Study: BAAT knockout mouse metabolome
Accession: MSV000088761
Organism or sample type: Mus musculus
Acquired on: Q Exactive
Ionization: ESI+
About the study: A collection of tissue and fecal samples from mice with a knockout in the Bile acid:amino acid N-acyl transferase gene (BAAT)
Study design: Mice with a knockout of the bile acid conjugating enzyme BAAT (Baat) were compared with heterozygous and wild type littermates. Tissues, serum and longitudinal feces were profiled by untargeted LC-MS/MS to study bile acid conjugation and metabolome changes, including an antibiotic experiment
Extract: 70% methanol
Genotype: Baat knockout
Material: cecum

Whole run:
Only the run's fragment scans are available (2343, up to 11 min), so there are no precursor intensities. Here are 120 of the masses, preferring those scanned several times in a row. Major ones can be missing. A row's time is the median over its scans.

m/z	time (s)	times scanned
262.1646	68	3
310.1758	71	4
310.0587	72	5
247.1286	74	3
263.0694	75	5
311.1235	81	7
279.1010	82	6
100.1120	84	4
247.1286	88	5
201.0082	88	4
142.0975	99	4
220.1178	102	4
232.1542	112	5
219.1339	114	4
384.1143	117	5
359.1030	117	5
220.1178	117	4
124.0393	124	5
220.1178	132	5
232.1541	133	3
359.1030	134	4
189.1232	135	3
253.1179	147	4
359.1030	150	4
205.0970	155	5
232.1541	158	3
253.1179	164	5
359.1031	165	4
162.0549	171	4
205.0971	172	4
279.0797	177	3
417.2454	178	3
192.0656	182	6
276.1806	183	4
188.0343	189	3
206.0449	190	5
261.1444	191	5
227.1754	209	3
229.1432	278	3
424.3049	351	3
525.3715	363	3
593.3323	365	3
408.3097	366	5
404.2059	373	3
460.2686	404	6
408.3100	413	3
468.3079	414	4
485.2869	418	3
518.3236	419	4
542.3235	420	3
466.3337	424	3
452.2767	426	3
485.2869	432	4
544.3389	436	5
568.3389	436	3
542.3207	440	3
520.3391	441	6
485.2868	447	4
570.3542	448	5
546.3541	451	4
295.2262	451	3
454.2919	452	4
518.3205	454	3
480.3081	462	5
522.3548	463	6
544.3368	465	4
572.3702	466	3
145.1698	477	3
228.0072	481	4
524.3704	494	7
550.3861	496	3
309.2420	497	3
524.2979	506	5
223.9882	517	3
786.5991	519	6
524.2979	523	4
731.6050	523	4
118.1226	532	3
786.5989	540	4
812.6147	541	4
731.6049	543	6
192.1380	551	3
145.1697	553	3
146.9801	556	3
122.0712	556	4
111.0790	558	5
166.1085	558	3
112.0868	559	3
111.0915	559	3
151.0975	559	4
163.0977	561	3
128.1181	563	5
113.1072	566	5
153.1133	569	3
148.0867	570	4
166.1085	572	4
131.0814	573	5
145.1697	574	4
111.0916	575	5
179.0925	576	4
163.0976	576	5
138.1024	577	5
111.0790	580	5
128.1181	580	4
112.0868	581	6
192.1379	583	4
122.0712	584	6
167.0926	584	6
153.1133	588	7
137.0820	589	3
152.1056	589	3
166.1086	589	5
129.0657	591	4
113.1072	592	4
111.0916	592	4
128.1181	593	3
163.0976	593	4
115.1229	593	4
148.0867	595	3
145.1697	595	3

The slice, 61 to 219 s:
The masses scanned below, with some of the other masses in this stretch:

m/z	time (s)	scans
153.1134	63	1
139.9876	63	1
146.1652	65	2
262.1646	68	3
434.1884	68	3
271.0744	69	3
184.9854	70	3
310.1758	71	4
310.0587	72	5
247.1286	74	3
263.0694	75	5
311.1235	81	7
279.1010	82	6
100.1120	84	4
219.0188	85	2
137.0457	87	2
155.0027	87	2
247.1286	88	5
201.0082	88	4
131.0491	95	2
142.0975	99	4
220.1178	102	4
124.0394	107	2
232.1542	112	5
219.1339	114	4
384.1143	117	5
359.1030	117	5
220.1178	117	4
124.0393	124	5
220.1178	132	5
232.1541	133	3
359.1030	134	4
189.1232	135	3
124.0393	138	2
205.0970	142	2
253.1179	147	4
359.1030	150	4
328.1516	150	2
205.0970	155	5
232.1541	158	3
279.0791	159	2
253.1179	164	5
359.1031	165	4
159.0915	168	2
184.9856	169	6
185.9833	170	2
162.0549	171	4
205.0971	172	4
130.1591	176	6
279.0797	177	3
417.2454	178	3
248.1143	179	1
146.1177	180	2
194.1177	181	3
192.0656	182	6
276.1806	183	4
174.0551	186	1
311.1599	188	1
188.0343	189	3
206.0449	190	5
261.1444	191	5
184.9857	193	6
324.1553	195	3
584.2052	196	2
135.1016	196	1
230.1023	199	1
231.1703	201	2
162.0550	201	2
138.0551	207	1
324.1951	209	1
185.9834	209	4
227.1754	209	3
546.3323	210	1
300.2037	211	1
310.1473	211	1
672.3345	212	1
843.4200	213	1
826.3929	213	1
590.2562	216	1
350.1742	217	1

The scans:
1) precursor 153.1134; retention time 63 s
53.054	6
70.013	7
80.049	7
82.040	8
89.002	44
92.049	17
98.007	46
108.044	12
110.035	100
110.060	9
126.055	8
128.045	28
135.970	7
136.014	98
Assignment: Composition C7H13N4+; not identified further. Another ion of the same compound would help confirm this.

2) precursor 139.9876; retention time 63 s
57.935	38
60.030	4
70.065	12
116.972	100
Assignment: Reads as inorganic or metal-containing ion. This scan alone may not settle the call. Estimated probability 0.78.

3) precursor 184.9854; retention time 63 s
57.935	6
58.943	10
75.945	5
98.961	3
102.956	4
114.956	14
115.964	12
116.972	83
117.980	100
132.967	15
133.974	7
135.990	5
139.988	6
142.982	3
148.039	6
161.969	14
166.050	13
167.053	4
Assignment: Reads as inorganic or metal-containing ion. Estimated probability 0.80.

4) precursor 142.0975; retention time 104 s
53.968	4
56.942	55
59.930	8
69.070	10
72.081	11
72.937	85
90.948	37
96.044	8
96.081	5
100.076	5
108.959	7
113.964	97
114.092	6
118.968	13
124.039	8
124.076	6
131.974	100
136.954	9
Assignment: Reads as inorganic or metal-containing ion. Estimated probability 0.80.

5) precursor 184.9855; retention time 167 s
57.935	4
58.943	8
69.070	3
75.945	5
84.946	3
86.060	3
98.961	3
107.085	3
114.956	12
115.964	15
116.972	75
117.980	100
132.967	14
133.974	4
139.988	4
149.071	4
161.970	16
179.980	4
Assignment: Reads as inorganic or metal-containing ion. Estimated probability 0.80.

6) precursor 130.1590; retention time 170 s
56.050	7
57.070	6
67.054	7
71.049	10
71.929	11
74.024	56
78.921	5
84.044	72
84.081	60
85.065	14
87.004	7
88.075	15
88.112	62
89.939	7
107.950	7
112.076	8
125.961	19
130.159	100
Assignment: Best ion formula, uncertain: C8H20N+.

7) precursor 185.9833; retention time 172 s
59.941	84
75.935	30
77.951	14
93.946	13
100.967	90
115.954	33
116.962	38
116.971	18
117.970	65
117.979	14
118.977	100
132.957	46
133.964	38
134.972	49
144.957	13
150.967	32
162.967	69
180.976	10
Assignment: Reads as inorganic or metal-containing ion. Estimated probability 0.80.

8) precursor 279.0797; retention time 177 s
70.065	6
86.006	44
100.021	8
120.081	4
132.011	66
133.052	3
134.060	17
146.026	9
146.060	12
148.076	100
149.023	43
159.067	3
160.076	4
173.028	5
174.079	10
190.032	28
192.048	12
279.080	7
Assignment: Likely O=C(O)C1CSC(Cc2c[nH]c3ccc(O)cc23)N1 (C13H14N2O3S, [M+H]+). Estimated probability 0.71. Class: Carboxylic acids and derivatives.
Assigned peaks: m/z 70.065 C4H8N+; m/z 86.006 C3H4NS+; m/z 100.021 C4H6NS+; m/z 132.011 C4H6NO2S+ (piece *C1NC(C(=O)O)CS1); m/z 134.060 C8H8NO+ (piece *c1c[nH]c2ccc(O)cc12); m/z 146.026 C5H8NO2S+ (piece *CC1NC(C(=O)O)CS1); m/z 146.060 C9H8NO+ (piece *Cc1c[nH]c2ccc(O)cc12); m/z 148.076 C9H10NO+ (piece *Cc1c[nH]c2ccc(O)cc12); m/z 149.023 C8H5O3+; m/z 160.076 C10H10NO+; m/z 190.032 C10H8NOS+ loss of C3H7NO2; m/z 192.048 C10H10NOS+ loss of C3H5NO2; m/z 279.080 precursor
Possible structures for C13H14N2O3S [M+H]+ (probability): O=C(O)C1CSC(Cc2c[nH]c3ccc(O)cc23)N1 (0.71); other (0.29)

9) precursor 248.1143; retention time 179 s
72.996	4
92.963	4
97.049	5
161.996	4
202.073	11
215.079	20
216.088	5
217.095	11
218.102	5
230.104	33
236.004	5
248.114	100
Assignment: Likely formula C11H13N5O2 ([M+H]+, ion C11H14N5O2+). Estimated probability 0.74.
Assigned peaks: m/z 202.073 C9H8N5O+ loss of C2H6O; m/z 215.079 C10H9N5O+•; m/z 216.088 C10H10N5O+ loss of CH4O; m/z 217.095 C10H11N5O+•; m/z 230.104 C11H12N5O+ loss of H2O; m/z 248.114 precursor
Possible structures for C11H13N5O2 [M+H]+ (probability): CC(CO)c1cn2c3nc[nH]c3c(=O)n(C)c2n1 (in silico) (0.17); other (0.83)

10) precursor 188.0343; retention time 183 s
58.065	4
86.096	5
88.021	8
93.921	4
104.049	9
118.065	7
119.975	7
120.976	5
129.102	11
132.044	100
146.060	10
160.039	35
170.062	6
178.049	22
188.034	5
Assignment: Probably not a sample metabolite as such: calcium adduct ion, CaC4H10N3O3+. Estimated probability 0.70.

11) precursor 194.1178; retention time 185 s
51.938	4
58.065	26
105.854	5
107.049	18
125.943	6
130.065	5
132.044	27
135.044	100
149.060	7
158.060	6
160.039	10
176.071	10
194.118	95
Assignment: Tentatively (4-carboxyphenyl)methyl-trimethylazanium, C[N+](C)(C)Cc1ccc(C(=O)O)cc1 (C11H16NO2, [M]+). Estimated probability 0.54.
Assigned peaks: m/z 58.065 C3H8N+; m/z 107.049 C7H7O+ loss of C4H9NO; m/z 130.065 C9H8N+; m/z 132.044 C8H6NO+; m/z 135.044 C8H7O2+ loss of C3H9N; m/z 149.060 C9H9O2+ loss of C2H7N; m/z 194.118 precursor
Possible structures for C11H16NO2 [M]+ (probability): (4-carboxyphenyl)methyl-trimethylazanium, C[N+](C)(C)Cc1ccc(C(=O)O)cc1 (0.54); (3-carboxyphenyl)methyl-trimethylazanium, C[N+](C)(C)Cc1cccc(C(=O)O)c1 (0.06); other (0.40)

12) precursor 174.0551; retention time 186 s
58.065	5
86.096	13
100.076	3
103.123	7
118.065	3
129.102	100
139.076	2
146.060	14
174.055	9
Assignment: Composition C10H8NO2+; not identified further. This scan alone may not settle the call. Much of the strong signal is not assigned to this ion.

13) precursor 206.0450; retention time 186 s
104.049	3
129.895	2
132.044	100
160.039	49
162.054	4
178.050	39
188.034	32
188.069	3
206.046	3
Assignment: Tentatively xanthurenic acid, O=C(O)c1cc(O)c2cccc(O)c2n1 (C10H7NO4, [M+H]+). Estimated probability 0.64.
Assigned peaks: m/z 132.044 C8H6NO+ loss of C2H2O3; m/z 160.039 C9H6NO2+ loss of CH2O2; m/z 178.050 C9H8NO3+ loss of CO; m/z 188.034 C10H6NO3+ loss of H2O; m/z 206.046 precursor
Possible structures for C10H7NO4 [M+H]+ (probability): xanthurenic acid, O=C(O)c1cc(O)c2cccc(O)c2n1 (0.64); other (0.36)

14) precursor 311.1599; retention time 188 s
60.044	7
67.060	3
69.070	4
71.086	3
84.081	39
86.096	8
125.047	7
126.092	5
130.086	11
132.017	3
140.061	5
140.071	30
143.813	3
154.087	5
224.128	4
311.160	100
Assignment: Likely formula C15H22N2O5 ([M+H]+, ion C15H23N2O5+). Estimated probability 0.85. Class: Carboxylic acids and derivatives.
Assigned peaks: m/z 60.044 C2H6NO+; m/z 69.070 C5H9+; m/z 71.086 C5H11+; m/z 84.081 C5H10N+; m/z 86.096 C5H12N+; m/z 125.047 C6H7NO2+•; m/z 126.092 C7H12NO+; m/z 130.086 C6H12NO2+; m/z 140.061 C11H8+•; m/z 140.071 C7H10NO2+; m/z 154.087 C8H12NO2+; m/z 224.128 C12H18NO3+ loss of C3H5NO2; m/z 311.160 precursor

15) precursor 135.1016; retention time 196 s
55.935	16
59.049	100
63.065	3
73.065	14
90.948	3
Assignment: Likely Diglyme, COCCOCCOC (C6H14O3, [M+H]+). Estimated probability 0.73. Class: Organooxygen compounds.
Assigned peaks: m/z 59.049 C3H7O+ loss of C3H8O2; m/z 73.065 C4H9O+ loss of C2H6O2
Possible structures for C6H14O3 [M+H]+ (probability): Diglyme, COCCOCCOC (0.73); other (0.27)

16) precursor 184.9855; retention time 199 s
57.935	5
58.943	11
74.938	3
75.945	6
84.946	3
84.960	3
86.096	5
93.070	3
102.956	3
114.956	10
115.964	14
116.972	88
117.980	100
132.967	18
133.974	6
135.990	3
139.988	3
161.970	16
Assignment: Reads as inorganic or metal-containing ion. Estimated probability 0.80.

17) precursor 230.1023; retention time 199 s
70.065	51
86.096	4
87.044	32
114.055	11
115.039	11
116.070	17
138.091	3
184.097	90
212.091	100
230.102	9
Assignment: Likely 1-(4-carboxybutanoyl)pyrrolidine-2-carboxylic acid, O=C(O)CCCC(=O)N1CCCC1C(=O)O (C10H15NO5, [M+H]+). Estimated probability 0.71. Class: Carboxylic acids and derivatives.
Assigned peaks: m/z 70.065 C4H8N+ pyrrolinium (proline/pyrrolidine immonium); m/z 86.096 C5H12N+; m/z 87.044 C4H7O2+ (piece *CCCC(=O)O); m/z 114.055 C5H8NO2+ (piece *N1CCCC1C(=O)O); m/z 115.039 C5H7O3+ (piece *C(=O)CCCC(=O)O); m/z 116.070 C5H10NO2+ (piece *N1CCCC1C(=O)O); m/z 184.097 C9H14NO3+ loss of CH2O2; m/z 212.091 C10H14NO4+ loss of H2O; m/z 230.102 precursor
Possible structures for C10H15NO5 [M+H]+ (probability): 1-(4-carboxybutanoyl)pyrrolidine-2-carboxylic acid, O=C(O)CCCC(=O)N1CCCC1C(=O)O (0.71); 1-[(3R)-3-carboxybutanoyl]pyrrolidine-2-carboxylic acid, CC(CC(=O)N1CCCC1C(=O)O)C(=O)O (0.03); other (0.26)

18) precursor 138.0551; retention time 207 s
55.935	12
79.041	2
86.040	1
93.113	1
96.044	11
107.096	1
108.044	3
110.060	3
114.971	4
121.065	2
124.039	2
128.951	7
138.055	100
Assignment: Composition C7H8NO2+; not identified further.

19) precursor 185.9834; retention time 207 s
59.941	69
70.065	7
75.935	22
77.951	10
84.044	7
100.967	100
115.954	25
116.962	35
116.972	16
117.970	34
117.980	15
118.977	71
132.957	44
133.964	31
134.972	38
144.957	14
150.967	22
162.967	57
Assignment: Reads as inorganic or metal-containing ion. Estimated probability 0.80.

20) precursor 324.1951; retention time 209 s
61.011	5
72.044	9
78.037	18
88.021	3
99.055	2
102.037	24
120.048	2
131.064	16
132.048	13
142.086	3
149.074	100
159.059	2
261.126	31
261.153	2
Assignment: By mass alone: 72.044 C3H6NO+. Tentative formulas, best first: C13H30N3O4S+, score 0.48. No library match.

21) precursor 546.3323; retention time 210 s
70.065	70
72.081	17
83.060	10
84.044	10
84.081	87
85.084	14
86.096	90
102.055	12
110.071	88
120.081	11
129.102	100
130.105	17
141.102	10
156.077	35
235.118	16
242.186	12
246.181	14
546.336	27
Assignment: Likely formula C24H44N6O8 ([M+H]+, ion C24H45N6O8+). Estimated probability 0.88. Class: Carboxylic acids and derivatives. What was isolated is the M+1 isotope of that ion.

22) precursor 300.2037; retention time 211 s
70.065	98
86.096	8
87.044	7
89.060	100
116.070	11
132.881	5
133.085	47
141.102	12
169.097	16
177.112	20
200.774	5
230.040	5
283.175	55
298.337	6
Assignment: Tentative formulas, best first: C13H26N5O3+, score 0.64. The first would be C13H25N5O3 as [M+H]+. If C13H26N5O3+: fragments: 283.175 C13H23N4O3+, 169.097 C8H13N2O2+, 141.102 C7H13N2O+, 116.070 C5H10NO2+, 87.044 C4H7O2+, 86.096 C5H12N+, 70.065 C4H8N+. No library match.

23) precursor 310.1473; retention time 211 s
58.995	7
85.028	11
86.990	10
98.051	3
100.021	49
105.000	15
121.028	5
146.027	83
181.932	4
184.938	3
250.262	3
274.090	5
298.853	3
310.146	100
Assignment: By mass alone: 85.028 C4H5O2+. Tentative formulas, best first: C16H24NO3S+, score 0.44. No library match.

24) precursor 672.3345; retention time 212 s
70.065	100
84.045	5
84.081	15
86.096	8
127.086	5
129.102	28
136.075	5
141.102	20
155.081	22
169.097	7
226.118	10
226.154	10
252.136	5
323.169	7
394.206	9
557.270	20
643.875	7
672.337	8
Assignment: Best ion formula, uncertain: C32H46N7O9+. Another ion of the same compound would help confirm this. Estimated probability 0.56.
Assigned peaks: m/z 70.065 C4H8N+; m/z 84.045 C4H6NO+; m/z 84.081 C5H10N+; m/z 86.096 C5H12N+; m/z 127.086 C6H11N2O+; m/z 129.102 C6H13N2O+; m/z 136.075 C8H10NO+; m/z 141.102 C7H13N2O+; m/z 155.081 C7H11N2O2+; m/z 169.097 C8H13N2O2+; m/z 226.118 C10H16N3O3+; m/z 323.169 C14H27O8+; m/z 394.206 C17H32NO9+; m/z 557.270 C27H37N6O7+; m/z 672.337 precursor

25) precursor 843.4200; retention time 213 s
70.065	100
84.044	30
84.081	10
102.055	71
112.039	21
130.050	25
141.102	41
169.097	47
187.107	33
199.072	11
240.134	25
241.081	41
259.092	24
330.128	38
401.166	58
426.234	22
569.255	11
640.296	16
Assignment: Best ion formula, uncertain: C35H59N10O14+. Another ion of the same compound would help confirm this. Estimated probability 0.82.
Assigned peaks: m/z 70.065 C4H8N+; m/z 84.044 C4H6NO+; m/z 84.081 C5H10N+; m/z 102.055 C4H8NO2+; m/z 112.039 C5H6NO2+; m/z 130.050 C5H8NO3+; m/z 141.102 C7H13N2O+; m/z 169.097 C8H13N2O2+; m/z 187.107 C8H15N2O3+; m/z 240.134 C11H18N3O3+; m/z 241.081 C10H13N2O5+; m/z 259.092 C10H15N2O6+

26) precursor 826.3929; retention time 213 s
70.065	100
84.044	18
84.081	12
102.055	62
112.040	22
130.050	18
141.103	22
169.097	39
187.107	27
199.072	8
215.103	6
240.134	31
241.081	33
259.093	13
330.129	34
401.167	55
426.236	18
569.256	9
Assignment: Likely formula C35H55N9O14 ([M+H]+, ion C35H56N9O14+). Estimated probability 0.83.
Assigned peaks: m/z 70.065 C4H8N+; m/z 84.044 C4H6NO+; m/z 84.081 C5H10N+; m/z 102.055 C4H8NO2+; m/z 112.040 C5H6NO2+; m/z 130.050 C5H8NO3+; m/z 141.103 C7H13N2O+; m/z 169.097 C8H13N2O2+; m/z 187.107 C8H15N2O3+; m/z 215.103 C10H11N6+; m/z 240.134 C11H18N3O3+; m/z 241.081 C10H13N2O5+; m/z 330.129 C13H20N3O7+
Possible structures for C35H55N9O14 [M+H]+ (probability): CC(=O)NC(CO)C(=O)NC(CCC(=O)O)C(=O)NC(C)C(=O)NC(C)C(=O)N1CCCC1C(=O)NC(C)C(=O)NC(C)C(=O)N1CCCC1C(=O)NC(C)C(=O)O (in silico) (0.21); other (0.79)

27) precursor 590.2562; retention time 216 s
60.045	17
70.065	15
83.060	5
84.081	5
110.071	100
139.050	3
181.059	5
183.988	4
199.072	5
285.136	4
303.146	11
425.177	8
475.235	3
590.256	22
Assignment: Likely formula C26H35N7O9 ([M+H]+, ion C26H36N7O9+). Estimated probability 0.90. Class: Polypeptides.
Assigned peaks: m/z 60.045 C2H6NO+; m/z 70.065 C4H8N+; m/z 83.060 C4H7N2+; m/z 84.081 C5H10N+; m/z 110.071 C5H8N3+; m/z 199.072 C9H7N6+; m/z 303.146 C15H19N4O3+; m/z 425.177 C17H25N6O7+; m/z 590.256 precursor
Possible structures for C26H35N7O9 [M+H]+ (probability): CC(NC(=O)C(NC(=O)C(N)CC(=O)O)C(C)O)C(=O)NC(Cc1cnc[nH]1)C(=O)NC(Cc1ccccc1)C(=O)O (in silico) (0.04); CC(NC(=O)C(CCC(=O)O)NC(=O)C(N)CO)C(=O)NC(Cc1cnc[nH]1)C(=O)NC(Cc1ccccc1)C(=O)O (in silico) (0.03); CC(NC(=O)C(CO)NC(=O)C(N)CCC(=O)O)C(=O)NC(Cc1cnc[nH]1)C(=O)NC(Cc1ccccc1)C(=O)O (in silico) (0.03); other (0.90)

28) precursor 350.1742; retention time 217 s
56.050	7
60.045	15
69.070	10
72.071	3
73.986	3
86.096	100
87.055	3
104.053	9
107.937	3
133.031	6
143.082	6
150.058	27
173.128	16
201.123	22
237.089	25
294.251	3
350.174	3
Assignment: [M+H]+ of C14H27N3O5S; a weak lead is Ile-Ser-Met, CCC(C)C(N)C(=O)NC(CO)C(=O)NC(CCSC)C(=O)O or something close to it. Estimated probability 0.54. Class: Polypeptides.
Assigned peaks: m/z 56.050 C3H6N+; m/z 60.045 C2H6NO+; m/z 69.070 C5H9+; m/z 86.096 C5H12N+; m/z 104.053 C4H10NS+; m/z 133.031 C5H9O2S+; m/z 143.082 C6H11N2O2+; m/z 150.058 C5H12NO2S+; m/z 173.128 C8H17N2O2+; m/z 201.123 C9H17N2O3+; m/z 237.089 C8H17N2O4S+; m/z 350.174 precursor

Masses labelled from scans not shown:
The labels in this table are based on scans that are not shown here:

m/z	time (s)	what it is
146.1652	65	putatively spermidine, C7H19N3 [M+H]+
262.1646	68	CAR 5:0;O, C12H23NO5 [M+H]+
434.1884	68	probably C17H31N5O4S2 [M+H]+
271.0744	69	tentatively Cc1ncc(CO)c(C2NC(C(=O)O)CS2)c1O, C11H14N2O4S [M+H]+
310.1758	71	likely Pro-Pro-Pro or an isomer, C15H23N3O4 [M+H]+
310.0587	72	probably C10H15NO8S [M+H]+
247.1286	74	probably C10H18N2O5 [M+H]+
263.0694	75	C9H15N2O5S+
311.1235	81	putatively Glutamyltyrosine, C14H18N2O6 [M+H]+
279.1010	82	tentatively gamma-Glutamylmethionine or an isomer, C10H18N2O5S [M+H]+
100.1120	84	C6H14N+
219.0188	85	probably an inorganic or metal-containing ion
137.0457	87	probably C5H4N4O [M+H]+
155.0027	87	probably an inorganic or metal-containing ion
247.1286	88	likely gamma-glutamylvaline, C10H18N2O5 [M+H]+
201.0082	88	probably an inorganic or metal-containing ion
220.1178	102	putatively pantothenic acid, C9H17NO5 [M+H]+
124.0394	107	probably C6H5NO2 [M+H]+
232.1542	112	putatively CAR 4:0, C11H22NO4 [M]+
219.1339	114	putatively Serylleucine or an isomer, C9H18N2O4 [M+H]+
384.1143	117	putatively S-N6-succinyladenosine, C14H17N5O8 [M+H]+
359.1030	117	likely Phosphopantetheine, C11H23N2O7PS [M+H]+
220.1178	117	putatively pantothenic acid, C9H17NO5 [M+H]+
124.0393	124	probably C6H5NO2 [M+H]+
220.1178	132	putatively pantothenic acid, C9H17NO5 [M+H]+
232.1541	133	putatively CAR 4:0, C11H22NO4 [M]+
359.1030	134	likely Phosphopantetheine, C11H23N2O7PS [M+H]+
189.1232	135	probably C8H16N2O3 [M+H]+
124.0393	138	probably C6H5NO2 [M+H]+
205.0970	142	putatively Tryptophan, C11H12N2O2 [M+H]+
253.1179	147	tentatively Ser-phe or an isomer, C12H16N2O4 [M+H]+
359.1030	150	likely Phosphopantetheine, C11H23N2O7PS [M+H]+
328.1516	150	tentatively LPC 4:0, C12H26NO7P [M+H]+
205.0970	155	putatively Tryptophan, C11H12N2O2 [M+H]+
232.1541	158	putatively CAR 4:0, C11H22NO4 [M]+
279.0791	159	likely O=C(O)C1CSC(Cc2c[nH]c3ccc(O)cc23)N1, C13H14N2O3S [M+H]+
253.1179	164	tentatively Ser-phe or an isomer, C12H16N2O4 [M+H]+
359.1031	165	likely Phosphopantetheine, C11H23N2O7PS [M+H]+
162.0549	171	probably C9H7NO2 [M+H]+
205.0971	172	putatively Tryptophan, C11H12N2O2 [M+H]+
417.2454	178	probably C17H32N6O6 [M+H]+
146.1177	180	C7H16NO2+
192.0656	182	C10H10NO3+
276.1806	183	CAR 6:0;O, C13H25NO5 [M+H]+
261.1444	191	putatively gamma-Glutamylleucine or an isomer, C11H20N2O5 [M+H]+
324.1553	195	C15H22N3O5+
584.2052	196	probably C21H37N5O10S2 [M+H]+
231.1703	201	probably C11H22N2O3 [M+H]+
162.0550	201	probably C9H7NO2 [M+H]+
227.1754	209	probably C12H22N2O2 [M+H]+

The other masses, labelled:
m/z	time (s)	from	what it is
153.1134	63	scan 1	probably C7H13N4+
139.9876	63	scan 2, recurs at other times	probably an inorganic or metal-containing ion (perhaps background, or a peak's tail)
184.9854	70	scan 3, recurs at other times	probably an inorganic or metal-containing ion (perhaps background, or a peak's tail)
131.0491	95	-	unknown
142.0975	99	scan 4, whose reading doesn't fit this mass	unknown
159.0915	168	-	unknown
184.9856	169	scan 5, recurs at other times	probably an inorganic or metal-containing ion (perhaps background, or a peak's tail)
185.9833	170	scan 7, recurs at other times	probably an inorganic or metal-containing ion (perhaps background, or a peak's tail)
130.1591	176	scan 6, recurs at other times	tentatively C8H20N+ (perhaps background, or a peak's tail)
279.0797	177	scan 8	likely O=C(O)C1CSC(Cc2c[nH]c3ccc(O)cc23)N1, C13H14N2O3S [M+H]+
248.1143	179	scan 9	probably C11H13N5O2 [M+H]+
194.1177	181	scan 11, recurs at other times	tentatively (4-carboxyphenyl)methyl-trimethylazanium, C11H16NO2 [M]+, usually a lab contaminant (perhaps background, or a peak's tail)
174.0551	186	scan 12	probably C10H8NO2+ (the spectrum may be mixed)
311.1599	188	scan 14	probably C15H22N2O5 [M+H]+
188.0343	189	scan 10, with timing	probably [M+H-H2O]+ of the molecule that gives 206.0449 (tentatively xanthurenic acid)
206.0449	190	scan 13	tentatively xanthurenic acid, C10H7NO4 [M+H]+
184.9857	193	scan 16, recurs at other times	probably an inorganic or metal-containing ion (perhaps background, or a peak's tail)
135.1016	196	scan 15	likely Diglyme, C6H14O3 [M+H]+, usually a lab contaminant
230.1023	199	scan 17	likely 1-(4-carboxybutanoyl)pyrrolidine-2-carboxylic acid, C10H15NO5 [M+H]+
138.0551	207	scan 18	probably C7H8NO2+
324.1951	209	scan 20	unknown
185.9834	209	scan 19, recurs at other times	probably an inorganic or metal-containing ion (perhaps background, or a peak's tail)
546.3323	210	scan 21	perhaps an isotope peak of C24H45N6O8+
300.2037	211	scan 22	unknown
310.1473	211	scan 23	unknown
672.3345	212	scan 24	tentatively C32H46N7O9+
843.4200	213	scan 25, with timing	probably [M+NH4]+ of the molecule that gives 826.3929 (C35H55N9O14)
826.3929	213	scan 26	probably C35H55N9O14 [M+H]+
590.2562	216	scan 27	probably C26H35N7O9 [M+H]+
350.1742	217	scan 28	tentatively Ile-Ser-Met or an isomer, C14H27N3O5S [M+H]+

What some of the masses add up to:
- At 190 s, 2 masses probably come from one molecule, tentatively xanthurenic acid (C10H7NO4): 206.0449 [M+H]+ and 188.0343 [M+H-H2O]+.
- At 213 s, 2 masses probably come from one molecule, C35H55N9O14: 826.3929 [M+H]+ and 843.4200 [M+NH4]+.